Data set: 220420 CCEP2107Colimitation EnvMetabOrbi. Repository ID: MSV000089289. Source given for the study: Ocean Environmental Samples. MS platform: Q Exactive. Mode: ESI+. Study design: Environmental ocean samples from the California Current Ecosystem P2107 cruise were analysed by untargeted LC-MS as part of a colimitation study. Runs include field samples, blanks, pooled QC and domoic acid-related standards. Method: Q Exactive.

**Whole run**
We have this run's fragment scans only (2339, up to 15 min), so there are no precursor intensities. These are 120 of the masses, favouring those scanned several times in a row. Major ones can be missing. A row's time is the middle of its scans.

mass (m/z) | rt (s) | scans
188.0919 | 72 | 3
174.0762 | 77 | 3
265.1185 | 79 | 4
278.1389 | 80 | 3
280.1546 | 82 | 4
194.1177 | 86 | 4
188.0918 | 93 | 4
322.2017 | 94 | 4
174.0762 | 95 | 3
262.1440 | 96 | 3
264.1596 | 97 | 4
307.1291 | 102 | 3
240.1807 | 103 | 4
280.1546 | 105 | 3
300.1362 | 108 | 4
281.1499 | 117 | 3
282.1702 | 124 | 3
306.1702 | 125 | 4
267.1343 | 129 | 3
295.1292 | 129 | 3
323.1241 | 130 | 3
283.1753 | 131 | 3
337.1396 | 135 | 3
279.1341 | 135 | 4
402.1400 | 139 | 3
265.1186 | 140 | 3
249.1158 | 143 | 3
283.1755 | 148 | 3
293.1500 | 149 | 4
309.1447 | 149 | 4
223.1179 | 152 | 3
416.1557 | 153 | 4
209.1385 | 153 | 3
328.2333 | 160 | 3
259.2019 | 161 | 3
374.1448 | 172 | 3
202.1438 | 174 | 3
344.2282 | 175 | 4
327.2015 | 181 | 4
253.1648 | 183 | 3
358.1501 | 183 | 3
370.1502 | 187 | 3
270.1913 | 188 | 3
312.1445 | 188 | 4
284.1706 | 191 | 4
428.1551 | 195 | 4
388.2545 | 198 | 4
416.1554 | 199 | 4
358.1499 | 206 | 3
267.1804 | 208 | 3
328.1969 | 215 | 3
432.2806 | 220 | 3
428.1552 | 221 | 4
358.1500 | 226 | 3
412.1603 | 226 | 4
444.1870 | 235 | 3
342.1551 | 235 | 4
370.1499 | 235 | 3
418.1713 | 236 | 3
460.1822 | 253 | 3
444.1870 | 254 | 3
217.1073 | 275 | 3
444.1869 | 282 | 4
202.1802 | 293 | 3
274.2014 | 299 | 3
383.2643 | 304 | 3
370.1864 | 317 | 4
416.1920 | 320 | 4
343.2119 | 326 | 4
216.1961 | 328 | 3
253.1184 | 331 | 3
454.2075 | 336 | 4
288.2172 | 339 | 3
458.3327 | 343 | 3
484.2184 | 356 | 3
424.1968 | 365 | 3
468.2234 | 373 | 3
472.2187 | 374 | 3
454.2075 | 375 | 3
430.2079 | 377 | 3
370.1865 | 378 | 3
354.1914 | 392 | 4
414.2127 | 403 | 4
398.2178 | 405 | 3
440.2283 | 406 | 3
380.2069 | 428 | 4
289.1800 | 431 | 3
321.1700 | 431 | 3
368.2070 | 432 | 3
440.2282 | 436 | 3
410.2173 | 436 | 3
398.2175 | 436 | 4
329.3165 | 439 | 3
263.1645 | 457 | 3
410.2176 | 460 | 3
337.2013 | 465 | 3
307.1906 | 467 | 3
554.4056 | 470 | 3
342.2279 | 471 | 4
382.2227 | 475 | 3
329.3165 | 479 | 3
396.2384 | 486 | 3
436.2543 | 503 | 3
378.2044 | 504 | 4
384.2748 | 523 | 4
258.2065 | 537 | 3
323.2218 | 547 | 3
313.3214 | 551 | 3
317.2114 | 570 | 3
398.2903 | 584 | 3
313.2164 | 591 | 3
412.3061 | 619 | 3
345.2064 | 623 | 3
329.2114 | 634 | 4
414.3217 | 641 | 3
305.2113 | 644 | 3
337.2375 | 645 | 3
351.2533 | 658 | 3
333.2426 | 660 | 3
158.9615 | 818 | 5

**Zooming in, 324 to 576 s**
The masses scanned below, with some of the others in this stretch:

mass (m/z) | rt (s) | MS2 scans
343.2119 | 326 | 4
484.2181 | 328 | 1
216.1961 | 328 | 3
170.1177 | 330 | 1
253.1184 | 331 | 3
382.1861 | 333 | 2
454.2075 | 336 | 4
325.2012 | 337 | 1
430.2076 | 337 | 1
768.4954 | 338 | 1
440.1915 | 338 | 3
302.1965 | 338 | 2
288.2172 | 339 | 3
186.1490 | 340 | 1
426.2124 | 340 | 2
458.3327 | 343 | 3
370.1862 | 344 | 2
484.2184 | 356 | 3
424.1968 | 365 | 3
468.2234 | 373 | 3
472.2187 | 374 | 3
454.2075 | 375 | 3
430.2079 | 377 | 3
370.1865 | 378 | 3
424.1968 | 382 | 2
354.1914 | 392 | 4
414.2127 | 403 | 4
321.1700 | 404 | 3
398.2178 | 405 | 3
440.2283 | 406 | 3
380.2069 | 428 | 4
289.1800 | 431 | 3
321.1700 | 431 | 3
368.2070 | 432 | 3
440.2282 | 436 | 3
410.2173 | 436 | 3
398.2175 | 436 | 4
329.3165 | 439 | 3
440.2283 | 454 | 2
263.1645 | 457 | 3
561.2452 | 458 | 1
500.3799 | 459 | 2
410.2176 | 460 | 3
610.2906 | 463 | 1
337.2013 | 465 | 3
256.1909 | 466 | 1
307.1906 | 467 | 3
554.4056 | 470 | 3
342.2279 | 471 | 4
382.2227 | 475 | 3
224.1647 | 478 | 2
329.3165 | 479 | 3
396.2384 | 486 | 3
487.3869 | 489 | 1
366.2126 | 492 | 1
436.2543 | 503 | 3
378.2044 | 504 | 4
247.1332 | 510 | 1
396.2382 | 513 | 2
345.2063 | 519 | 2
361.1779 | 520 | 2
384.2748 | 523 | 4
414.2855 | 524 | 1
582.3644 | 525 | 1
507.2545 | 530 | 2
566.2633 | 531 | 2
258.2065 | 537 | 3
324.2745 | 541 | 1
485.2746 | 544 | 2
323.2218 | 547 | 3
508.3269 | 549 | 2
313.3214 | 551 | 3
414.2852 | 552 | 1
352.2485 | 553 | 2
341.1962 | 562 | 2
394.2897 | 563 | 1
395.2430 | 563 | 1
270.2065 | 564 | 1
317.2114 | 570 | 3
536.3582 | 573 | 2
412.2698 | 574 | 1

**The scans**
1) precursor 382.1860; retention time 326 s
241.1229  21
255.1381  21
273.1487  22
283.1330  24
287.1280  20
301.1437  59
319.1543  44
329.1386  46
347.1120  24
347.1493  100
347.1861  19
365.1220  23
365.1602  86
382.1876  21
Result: The ion is C19H28NO7+.
Annotated peaks:
- 241.1229: C16H17O2+
- 255.1381: C17H19O2+
- 273.1487: C17H21O3+
- 283.1330: C18H19O3+
- 287.1280: C17H19O4+
- 301.1437: C18H21O4+
- 319.1543: C18H23O5+ (loss of CH5NO2)
- 329.1386: C19H21O5+ (loss of 2 H2O + NH3)
- 347.1493: C19H23O6+ (loss of H2O + NH3)
- 365.1602: C19H25O7+ (loss of NH3)
- 382.1876: C19H28NO7+ (precursor)

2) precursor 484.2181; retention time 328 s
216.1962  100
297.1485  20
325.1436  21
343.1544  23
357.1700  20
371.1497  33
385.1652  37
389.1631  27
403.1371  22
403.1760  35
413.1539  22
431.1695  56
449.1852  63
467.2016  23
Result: The ion is C23H34NO10+.
Annotated peaks:
- 216.1962: C12H26NO2+
- 325.1436: C20H21O4+
- 343.1544: C20H23O5+
- 357.1700: C21H25O5+
- 371.1497: C21H23O6+
- 385.1652: C22H25O6+
- 403.1760: C22H27O7+
- 431.1695: C23H27O8+ (loss of 2 H2O + NH3)

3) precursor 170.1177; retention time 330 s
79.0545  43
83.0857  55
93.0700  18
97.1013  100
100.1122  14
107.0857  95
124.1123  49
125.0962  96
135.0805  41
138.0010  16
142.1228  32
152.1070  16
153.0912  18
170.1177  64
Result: The ion is C9H16NO2+. May be an in-source fragment.
Annotated peaks:
- 79.0545: C6H7+ (loss of C3H9NO2)
- 83.0857: C6H11+ (loss of C3H5NO2)
- 93.0700: C7H9+ (loss of C2H7NO2)
- 97.1013: C7H13+ (loss of C2H3NO2)
- 100.1122: C6H14N+ (loss of C3H2O2)
- 107.0857: C8H11+ (loss of CH5NO2)
- 124.1123: C8H14N+ (loss of CH2O2)
- 125.0962: C8H13O+ (loss of CH3NO)
- 135.0805: C9H11O+ (loss of H2O + NH3)
- 142.1228: C8H16NO+ (loss of CO)
- 152.1070: C9H14NO+ (loss of H2O)
- 153.0912: C9H13O2+ (loss of NH3)
- 170.1177: C9H16NO2+ (precursor)

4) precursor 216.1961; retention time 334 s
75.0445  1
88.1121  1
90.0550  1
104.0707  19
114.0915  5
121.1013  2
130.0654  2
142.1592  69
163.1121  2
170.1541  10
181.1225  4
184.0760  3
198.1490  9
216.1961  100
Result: Ion C12H26NO2+, likely [M+H]+ of C12H25NO2; structure open. Likely class: Carboxylic acids and derivatives.
Annotated peaks:
- 104.0707: C4H10NO2+
- 114.0915: C6H12NO+
- 142.1592: C9H20N+ (loss of C3H6O2)
- 170.1541: C10H20NO+ (loss of C2H6O)
- 216.1961: C12H26NO2+ (precursor)

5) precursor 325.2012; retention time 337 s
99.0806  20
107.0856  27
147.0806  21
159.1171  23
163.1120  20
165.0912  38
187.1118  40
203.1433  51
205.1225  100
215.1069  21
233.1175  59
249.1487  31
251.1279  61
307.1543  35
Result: The ion is C18H29O5+.
Annotated peaks:
- 99.0806: C6H11O+
- 107.0856: C8H11+
- 147.0806: C10H11O+
- 159.1171: C12H15+
- 163.1120: C11H15O+
- 165.0912: C10H13O2+
- 203.1433: C14H19O+
- 205.1225: C13H17O2+
- 249.1487: C15H21O3+ (loss of C3H8O2)
- 251.1279: C14H19O4+ (loss of C4H10O)

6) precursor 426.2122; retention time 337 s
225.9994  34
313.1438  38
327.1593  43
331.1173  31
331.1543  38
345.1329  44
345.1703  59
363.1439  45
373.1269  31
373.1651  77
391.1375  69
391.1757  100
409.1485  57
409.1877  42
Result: The ion is C21H32NO8+.
Annotated peaks:
- 313.1438: C19H21O4+
- 327.1593: C20H23O4+
- 331.1173: C18H19O6+
- 331.1543: C19H23O5+
- 345.1329: C19H21O6+
- 345.1703: C20H25O5+
- 363.1439: C19H23O7+
- 373.1651: C21H25O6+ (loss of 2 H2O + NH3)
- 391.1757: C21H27O7+ (loss of H2O + NH3)

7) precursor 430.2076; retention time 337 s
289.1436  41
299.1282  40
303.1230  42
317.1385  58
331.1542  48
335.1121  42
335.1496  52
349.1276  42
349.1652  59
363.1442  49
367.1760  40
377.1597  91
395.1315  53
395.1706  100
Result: Ion C20H32NO9+, likely [M+NH4]+ of C20H28O9; structure open.
Annotated peaks:
- 289.1436: C17H21O4+
- 299.1282: C18H19O4+
- 303.1230: C17H19O5+
- 317.1385: C18H21O5+
- 331.1542: C19H23O5+
- 335.1121: C17H19O7+
- 335.1496: C18H23O6+
- 349.1652: C19H25O6+
- 363.1442: C19H23O7+
- 367.1760: C19H27O7+ (loss of CH5NO2)
- 377.1597: C20H25O7+ (loss of 2 H2O + NH3)
- 395.1706: C20H27O8+ (loss of H2O + NH3)

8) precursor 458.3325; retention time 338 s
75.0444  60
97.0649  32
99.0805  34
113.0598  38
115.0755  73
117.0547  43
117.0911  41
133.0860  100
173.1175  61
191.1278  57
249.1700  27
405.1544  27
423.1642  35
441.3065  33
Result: Ion C21H48NO9+, likely [M+NH4]+ of C21H44O9; structure open.
Annotated peaks:
- 75.0444: C3H7O2+
- 97.0649: C6H9O+
- 99.0805: C6H11O+
- 113.0598: C6H9O2+
- 115.0755: C6H11O2+
- 117.0547: C5H9O3+
- 117.0911: C6H13O2+
- 173.1175: C9H17O3+
- 191.1278: C9H19O4+
- 249.1700: C12H25O5+
- 441.3065: C21H45O9+ (loss of NH3)

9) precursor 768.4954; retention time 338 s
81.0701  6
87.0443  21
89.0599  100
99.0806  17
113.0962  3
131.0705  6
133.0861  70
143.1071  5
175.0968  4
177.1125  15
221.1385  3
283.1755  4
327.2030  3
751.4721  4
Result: Ion C34H74NO17+, likely [M+NH4]+ of C34H70O17; structure open. Likely class: Organooxygen compounds.
Annotated peaks:
- 81.0701: C6H9+
- 87.0443: C4H7O2+
- 89.0599: C4H9O2+
- 99.0806: C6H11O+
- 131.0705: C6H11O3+
- 143.1071: C8H15O2+
- 177.1125: C8H17O4+
Structure candidates for C34H70O17 [M+NH4]+, most likely first:
- CCC(CO)(COCCOCCOCCOCCOCCOCCOCCO)COCCOCCOCCOCCOCCOCCOCCO (in silico): 0.07
- CCC(COCCOCCOCCOCCO)(COCCOCCOCCOCCOCCO)COCCOCCOCCOCCOCCO (in silico): 0.04
- other: 0.89

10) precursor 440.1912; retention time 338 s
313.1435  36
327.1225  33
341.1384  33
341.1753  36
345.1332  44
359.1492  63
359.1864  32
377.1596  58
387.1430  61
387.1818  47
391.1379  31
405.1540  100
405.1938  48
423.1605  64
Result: Ion C21H30NO9+, likely [M+NH4]+ of C21H26O9; structure open.
Annotated peaks:
- 313.1435: C19H21O4+
- 327.1225: C19H19O5+
- 341.1384: C20H21O5+
- 345.1332: C19H21O6+
- 359.1492: C20H23O6+
- 377.1596: C20H25O7+ (loss of CH5NO2)
- 405.1540: C21H25O8+ (loss of H2O + NH3)

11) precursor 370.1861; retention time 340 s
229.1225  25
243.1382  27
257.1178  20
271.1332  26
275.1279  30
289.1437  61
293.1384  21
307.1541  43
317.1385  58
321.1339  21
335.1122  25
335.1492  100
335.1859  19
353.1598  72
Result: Ion C18H28NO7+, likely [M+NH4]+ of C18H24O7; structure open.
Annotated peaks:
- 229.1225: C15H17O2+
- 243.1382: C16H19O2+
- 257.1178: C16H17O3+
- 271.1332: C17H19O3+
- 275.1279: C16H19O4+
- 289.1437: C17H21O4+
- 293.1384: C16H21O5+ (loss of C2H7NO2)
- 307.1541: C17H23O5+ (loss of CH5NO2)
- 317.1385: C18H21O5+ (loss of 2 H2O + NH3)
- 321.1339: C17H21O6+
- 335.1492: C18H23O6+ (loss of H2O + NH3)
- 353.1598: C18H25O7+ (loss of NH3)

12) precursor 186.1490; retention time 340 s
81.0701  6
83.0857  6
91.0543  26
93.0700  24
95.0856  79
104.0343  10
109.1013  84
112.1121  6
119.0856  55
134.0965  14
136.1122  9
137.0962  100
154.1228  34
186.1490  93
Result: The ion is C10H20NO2+.
Annotated peaks:
- 81.0701: C6H9+
- 83.0857: C6H11+
- 91.0543: C7H7+
- 93.0700: C7H9+
- 95.0856: C7H11+ (loss of C3H9NO2)
- 109.1013: C8H13+ (loss of C2H7NO2)
- 112.1121: C7H14N+ (loss of C3H6O2)
- 119.0856: C9H11+
- 134.0965: C9H12N+
- 136.1122: C9H14N+
- 137.0962: C9H13O+
- 154.1228: C9H16NO+ (loss of CH4O)
- 186.1490: C10H20NO2+ (precursor)

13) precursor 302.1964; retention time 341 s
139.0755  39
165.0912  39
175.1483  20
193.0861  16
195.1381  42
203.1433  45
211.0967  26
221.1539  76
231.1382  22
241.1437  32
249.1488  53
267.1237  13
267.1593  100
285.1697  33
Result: The ion is C15H28NO5+.
Annotated peaks:
- 139.0755: C8H11O2+
- 165.0912: C10H13O2+
- 175.1483: C13H19+
- 195.1381: C12H19O2+
- 203.1433: C14H19O+
- 221.1539: C14H21O2+
- 231.1382: C15H19O2+
- 241.1437: C13H21O4+ (loss of C2H7NO)
- 249.1488: C15H21O3+ (loss of 2 H2O + NH3)
- 267.1593: C15H23O4+ (loss of H2O + NH3)
- 285.1697: C15H25O5+ (loss of NH3)

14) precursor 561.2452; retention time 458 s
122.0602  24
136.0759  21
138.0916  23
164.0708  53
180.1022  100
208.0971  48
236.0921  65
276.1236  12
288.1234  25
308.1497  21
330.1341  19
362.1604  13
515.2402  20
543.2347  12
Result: Neutral losses: H2O to 543.2347, CH2O2 to 515.2402. Formula candidates: C28H37N2O10+, score 0.88. If right, neutral C28H36N2O10, [M+H]+. Assuming C28H37N2O10+: assigned product ions: 543.2347 C28H35N2O9+, 515.2402 C27H35N2O8+, 362.1604 C19H24NO6+, 330.1341 C18H20NO5+, 308.1497 C16H22NO5+, 288.1234 C16H18NO4+, 276.1236 C15H18NO4+, 236.0921 C12H14NO4+, 208.0971 C11H14NO3+, 180.1022 C10H14NO2+, 164.0708 C9H10NO2+, 138.0916 C8H12NO+, 136.0759 C8H10NO+, 122.0602 C7H8NO+. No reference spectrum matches.

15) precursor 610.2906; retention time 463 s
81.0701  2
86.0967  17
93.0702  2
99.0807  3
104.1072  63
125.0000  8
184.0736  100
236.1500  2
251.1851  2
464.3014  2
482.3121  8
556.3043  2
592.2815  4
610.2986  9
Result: Formula only (level 4): C27H49NO10P2, [M+H]+.
Annotated peaks:
- 86.0967: C5H12N+
- 104.1072: C5H14NO+
- 125.0000: C2H6O4P+
- 184.0736: C5H15NO4P+
- 482.3121: C26H44NO7+
- 592.2815: C27H48NO9P2+ (loss of H2O)

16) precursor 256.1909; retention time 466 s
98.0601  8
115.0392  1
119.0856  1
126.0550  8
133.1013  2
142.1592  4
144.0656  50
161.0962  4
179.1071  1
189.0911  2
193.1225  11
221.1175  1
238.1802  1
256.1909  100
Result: Ion C14H26NO3+, likely [M+H]+ of C14H25NO3; structure open. Likely class: Pyrrolidines.
Annotated peaks:
- 98.0601: C5H8NO+
- 126.0550: C6H8NO2+
- 142.1592: C9H20N+
- 144.0656: C6H10NO3+
- 161.0962: C11H13O+
- 193.1225: C12H17O2+
- 256.1909: C14H26NO3+ (precursor)
Structure candidates for C14H25NO3 [M+H]+, most likely first:
- 1-(2-ethylhexyl)-6-oxopiperidine-3-carboxylic acid, CCCCC(CC)CN1CC(C(=O)O)CCC1=O: 0.37
- 1-octan-2-yl-6-oxopiperidine-3-carboxylic acid, CCCCCCC(C)N1CC(C(=O)O)CCC1=O: 0.05
- 1-octyl-6-oxopiperidine-3-carboxylic acid, CCCCCCCCN1CC(C(=O)O)CCC1=O: 0.04
- other: 0.54

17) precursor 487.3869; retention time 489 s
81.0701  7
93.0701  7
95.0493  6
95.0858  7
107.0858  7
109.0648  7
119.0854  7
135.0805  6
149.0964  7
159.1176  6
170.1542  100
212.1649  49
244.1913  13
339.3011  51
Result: By mass alone: 170.1542 C10H20NO+, 149.0964 C10H13O+, 135.0805 C9H11O+, 119.0854 C9H11+, 109.0648 C7H9O+, 107.0858 C8H11+, 95.0858 C7H11+, 95.0493 C6H7O+, 93.0701 C7H9+, 81.0701 C6H9+. Formula: undetermined. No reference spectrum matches.

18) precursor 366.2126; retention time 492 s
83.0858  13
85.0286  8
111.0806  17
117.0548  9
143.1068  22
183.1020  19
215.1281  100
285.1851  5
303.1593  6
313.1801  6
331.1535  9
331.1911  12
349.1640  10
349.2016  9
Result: Ion C16H32NO8+, likely [M+NH4]+ of C16H28O8; structure open.
Annotated peaks:
- 83.0858: C6H11+
- 85.0286: C4H5O2+
- 111.0806: C7H11O+
- 117.0548: C5H9O3+
- 143.1068: C8H15O2+
- 183.1020: C10H15O3+
- 215.1281: C11H19O4+

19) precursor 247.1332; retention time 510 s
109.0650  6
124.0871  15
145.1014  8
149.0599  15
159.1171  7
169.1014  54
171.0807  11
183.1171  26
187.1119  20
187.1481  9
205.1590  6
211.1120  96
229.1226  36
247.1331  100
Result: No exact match. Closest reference: 14-Hydroxy-Parthenolide, C=C1C(=O)OC2C1CCC(CO)=CCCC1(C)OC21 ([M+H]+ 265.1434), shifted by -18.0106 (-H2O). (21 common, 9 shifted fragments) Ion formula C15H19O3+. Treat the relationship as a lead only.
Annotated peaks:
- 145.1014: C11H13+
- 149.0599: C9H9O2+ (loss of C6H10O)
- 159.1171: C12H15+ (loss of C3H4O3)
- 169.1014: C13H13+ (loss of C2H6O3)
- 171.0807: C12H11O+ (loss of C3H8O2)
- 183.1171: C14H15+ (loss of CH2O2 + H2O)
- 187.1119: C13H15O+ (loss of C2H4O2)
- 211.1120: C15H15O+ (loss of 2 H2O)
- 229.1226: C15H17O2+ (loss of H2O)
- 247.1331: C15H19O3+ (precursor)

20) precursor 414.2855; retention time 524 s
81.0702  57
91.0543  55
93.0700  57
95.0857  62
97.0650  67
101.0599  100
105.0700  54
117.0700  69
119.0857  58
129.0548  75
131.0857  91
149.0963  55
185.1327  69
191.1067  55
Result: The ion is C22H40NO6+.
Annotated peaks:
- 81.0702: C6H9+
- 91.0543: C7H7+
- 93.0700: C7H9+
- 95.0857: C7H11+
- 97.0650: C6H9O+
- 101.0599: C5H9O2+
- 105.0700: C8H9+
- 117.0700: C9H9+
- 119.0857: C9H11+
- 129.0548: C6H9O3+
- 131.0857: C10H11+
- 149.0963: C10H13O+
- 185.1327: C14H17+
- 191.1067: C12H15O2+

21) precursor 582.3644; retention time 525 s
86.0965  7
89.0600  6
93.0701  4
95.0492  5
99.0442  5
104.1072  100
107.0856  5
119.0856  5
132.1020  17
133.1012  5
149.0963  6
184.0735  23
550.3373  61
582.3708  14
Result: The ion is C31H52NO9+. This ion alone may not settle the call.
Annotated peaks:
- 86.0965: C5H12N+
- 93.0701: C7H9+
- 95.0492: C6H7O+
- 99.0442: C5H7O2+
- 104.1072: C5H14NO+
- 107.0856: C8H11+
- 119.0856: C9H11+
- 132.1020: C6H14NO2+
- 149.0963: C10H13O+
- 550.3373: C30H48NO8+ (loss of CH4O)
- 582.3708: C31H52NO9+ (precursor)

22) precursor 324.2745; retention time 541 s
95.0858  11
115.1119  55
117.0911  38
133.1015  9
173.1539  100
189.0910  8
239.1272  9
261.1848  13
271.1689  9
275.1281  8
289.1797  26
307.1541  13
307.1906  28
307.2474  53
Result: Ion C16H38NO5+, likely [M+NH4]+ of C16H34O5; structure open. Likely class: Organooxygen compounds.
Annotated peaks:
- 95.0858: C7H11+
- 115.1119: C7H15O+
- 117.0911: C6H13O2+
- 173.1539: C10H21O2+
- 307.2474: C16H35O5+ (loss of NH3)
Structure candidates for C16H34O5 [M+NH4]+, most likely first:
- CCCCOCC(C)OCC(C)OCC(C)OCC(C)O: 0.09
- 3-[3-[3-(3-butoxypropoxy)propoxy]propoxy]propan-1-ol, CCCCOCCCOCCCOCCCOCCCO: 0.08
- other: 0.83

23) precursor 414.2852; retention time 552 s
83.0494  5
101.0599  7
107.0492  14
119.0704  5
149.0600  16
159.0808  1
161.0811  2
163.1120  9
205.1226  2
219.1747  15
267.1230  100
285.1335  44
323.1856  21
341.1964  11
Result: The ion is C22H40NO6+. Much of the strong signal is not assigned to this ion.

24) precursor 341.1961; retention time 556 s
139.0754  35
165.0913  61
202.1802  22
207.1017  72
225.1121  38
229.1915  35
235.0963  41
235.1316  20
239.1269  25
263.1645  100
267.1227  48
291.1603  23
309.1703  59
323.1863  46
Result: The ion is C18H29O6+.
Annotated peaks:
- 139.0754: C8H11O2+
- 165.0913: C10H13O2+
- 207.1017: C12H15O3+
- 225.1121: C12H17O4+
- 263.1645: C16H23O3+ (loss of C2H6O3)
- 267.1227: C14H19O5+ (loss of C4H10O)
- 291.1603: C17H23O4+
- 309.1703: C17H25O5+ (loss of CH4O)
- 323.1863: C18H27O5+ (loss of H2O)

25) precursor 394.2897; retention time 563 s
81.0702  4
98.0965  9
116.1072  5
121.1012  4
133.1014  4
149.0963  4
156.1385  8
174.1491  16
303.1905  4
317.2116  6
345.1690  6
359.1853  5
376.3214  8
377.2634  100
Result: Neutral losses: NH3 to 377.2634. By mass alone: 174.1491 C9H20NO2+, 156.1385 C9H18NO+, 98.0965 C6H12N+. Formula candidates: C22H40N3OS+, score 0.15. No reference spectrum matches.

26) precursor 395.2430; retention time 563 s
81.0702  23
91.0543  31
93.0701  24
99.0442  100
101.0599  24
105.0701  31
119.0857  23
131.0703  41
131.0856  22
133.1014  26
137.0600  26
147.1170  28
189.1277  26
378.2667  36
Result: Ion C22H35O6+, likely [M+H]+ of C22H34O6; structure open.
Annotated peaks:
- 81.0702: C6H9+
- 91.0543: C7H7+
- 93.0701: C7H9+
- 99.0442: C5H7O2+
- 101.0599: C5H9O2+
- 105.0701: C8H9+
- 119.0857: C9H11+
- 131.0703: C6H11O3+
- 131.0856: C10H11+
- 137.0600: C8H9O2+
- 147.1170: C11H15+
- 189.1277: C13H17O+

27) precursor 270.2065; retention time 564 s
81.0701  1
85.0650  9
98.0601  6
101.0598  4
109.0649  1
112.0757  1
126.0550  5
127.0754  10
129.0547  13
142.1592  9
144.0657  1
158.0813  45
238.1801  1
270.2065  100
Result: The ion is C15H28NO3+.
Annotated peaks:
- 85.0650: C5H9O+
- 98.0601: C5H8NO+
- 101.0598: C5H9O2+
- 126.0550: C6H8NO2+
- 127.0754: C7H11O2+
- 129.0547: C6H9O3+
- 142.1592: C9H20N+
- 158.0813: C7H12NO3+
- 270.2065: C15H28NO3+ (precursor)

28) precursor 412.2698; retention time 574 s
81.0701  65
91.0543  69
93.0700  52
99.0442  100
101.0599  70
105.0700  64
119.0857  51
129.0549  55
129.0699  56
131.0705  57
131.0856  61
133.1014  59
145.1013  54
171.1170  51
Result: The ion is C22H38NO6+.
Annotated peaks:
- 81.0701: C6H9+
- 91.0543: C7H7+
- 93.0700: C7H9+
- 99.0442: C5H7O2+
- 101.0599: C5H9O2+
- 105.0700: C8H9+
- 119.0857: C9H11+
- 129.0549: C6H9O3+
- 129.0699: C10H9+
- 131.0705: C6H11O3+
- 131.0856: C10H11+
- 145.1013: C11H13+
- 171.1170: C13H15+

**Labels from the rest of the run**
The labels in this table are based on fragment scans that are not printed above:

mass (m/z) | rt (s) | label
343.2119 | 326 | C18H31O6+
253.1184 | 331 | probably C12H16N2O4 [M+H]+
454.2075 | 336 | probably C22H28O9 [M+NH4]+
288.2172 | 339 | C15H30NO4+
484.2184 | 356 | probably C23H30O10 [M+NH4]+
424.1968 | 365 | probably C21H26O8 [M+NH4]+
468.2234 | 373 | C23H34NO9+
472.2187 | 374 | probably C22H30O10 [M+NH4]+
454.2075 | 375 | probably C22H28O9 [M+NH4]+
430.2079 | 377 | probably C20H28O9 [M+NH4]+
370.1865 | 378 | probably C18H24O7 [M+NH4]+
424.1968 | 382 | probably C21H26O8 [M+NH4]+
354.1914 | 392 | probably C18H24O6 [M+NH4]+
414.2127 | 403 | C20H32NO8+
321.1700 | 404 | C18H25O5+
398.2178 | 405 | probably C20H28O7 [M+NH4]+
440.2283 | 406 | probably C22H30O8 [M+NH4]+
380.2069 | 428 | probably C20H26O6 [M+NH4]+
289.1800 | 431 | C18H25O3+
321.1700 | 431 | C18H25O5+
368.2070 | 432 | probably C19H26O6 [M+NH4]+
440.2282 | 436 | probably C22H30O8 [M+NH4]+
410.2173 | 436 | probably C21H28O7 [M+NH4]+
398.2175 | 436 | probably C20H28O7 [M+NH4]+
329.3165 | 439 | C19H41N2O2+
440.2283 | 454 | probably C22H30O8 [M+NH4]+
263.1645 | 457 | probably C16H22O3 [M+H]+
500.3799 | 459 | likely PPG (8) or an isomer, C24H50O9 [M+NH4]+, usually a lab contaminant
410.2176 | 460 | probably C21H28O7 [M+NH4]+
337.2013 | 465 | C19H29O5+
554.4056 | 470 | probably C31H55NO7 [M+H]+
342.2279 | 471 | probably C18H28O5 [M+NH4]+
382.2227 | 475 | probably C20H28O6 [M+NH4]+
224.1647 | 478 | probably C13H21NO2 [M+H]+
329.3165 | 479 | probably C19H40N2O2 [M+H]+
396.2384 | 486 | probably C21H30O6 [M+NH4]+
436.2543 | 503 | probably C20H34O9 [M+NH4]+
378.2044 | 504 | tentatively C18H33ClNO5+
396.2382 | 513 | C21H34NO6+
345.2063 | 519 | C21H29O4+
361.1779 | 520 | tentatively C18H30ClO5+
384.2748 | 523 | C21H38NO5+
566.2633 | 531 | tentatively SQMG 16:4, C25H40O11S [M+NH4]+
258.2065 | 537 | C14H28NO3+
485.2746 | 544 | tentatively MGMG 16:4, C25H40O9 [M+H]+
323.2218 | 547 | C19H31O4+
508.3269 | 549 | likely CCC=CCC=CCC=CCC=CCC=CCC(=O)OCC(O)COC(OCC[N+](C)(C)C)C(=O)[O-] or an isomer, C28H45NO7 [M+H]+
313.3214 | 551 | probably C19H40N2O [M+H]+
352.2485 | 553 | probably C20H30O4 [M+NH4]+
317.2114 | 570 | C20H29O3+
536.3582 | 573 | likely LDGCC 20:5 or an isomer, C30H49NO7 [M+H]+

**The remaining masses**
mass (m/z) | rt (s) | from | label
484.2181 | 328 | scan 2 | C23H34NO10+
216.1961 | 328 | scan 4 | probably C12H25NO2 [M+H]+
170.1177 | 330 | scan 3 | C9H16NO2+
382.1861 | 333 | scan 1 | C19H28NO7+
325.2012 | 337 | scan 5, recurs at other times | C18H29O5+ (perhaps background, or a peak's tail)
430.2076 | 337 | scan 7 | probably C20H28O9 [M+NH4]+
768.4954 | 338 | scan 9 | probably C34H70O17 [M+NH4]+, in a PEG-type series, so probably a contaminant
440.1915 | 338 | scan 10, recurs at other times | probably C21H26O9 [M+NH4]+ (perhaps background, or a peak's tail)
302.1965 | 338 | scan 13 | C15H28NO5+
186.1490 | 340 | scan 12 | C10H20NO2+
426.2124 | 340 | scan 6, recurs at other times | C21H32NO8+ (perhaps background, or a peak's tail)
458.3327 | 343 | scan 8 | probably C21H44O9 [M+NH4]+
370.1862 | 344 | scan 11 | probably C18H24O7 [M+NH4]+
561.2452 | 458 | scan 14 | not assigned
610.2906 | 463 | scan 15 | probably C27H49NO10P2 [M+H]+
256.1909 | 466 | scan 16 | probably C14H25NO3 [M+H]+
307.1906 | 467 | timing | probably [M+H-H2O]+ of the molecule that gives 342.2279 (C18H28O5)
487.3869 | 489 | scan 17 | not assigned
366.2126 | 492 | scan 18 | probably C16H28O8 [M+NH4]+
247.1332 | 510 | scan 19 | C15H19O3+
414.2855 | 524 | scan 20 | C22H40NO6+
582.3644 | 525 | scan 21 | probably C31H52NO9+
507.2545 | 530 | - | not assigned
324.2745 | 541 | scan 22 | probably C16H34O5 [M+NH4]+
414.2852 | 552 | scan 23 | probably C22H40NO6+ (the spectrum may be mixed)
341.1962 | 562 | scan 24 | C18H29O6+
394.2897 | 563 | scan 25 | not assigned
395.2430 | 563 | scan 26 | probably C22H34O6 [M+H]+
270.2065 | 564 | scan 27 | C15H28NO3+
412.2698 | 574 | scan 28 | C22H38NO6+

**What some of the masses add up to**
- At 471 s, 2 masses probably come from one molecule, C18H28O5: 342.2279 [M+NH4]+ and 307.1906 [M+H-H2O]+.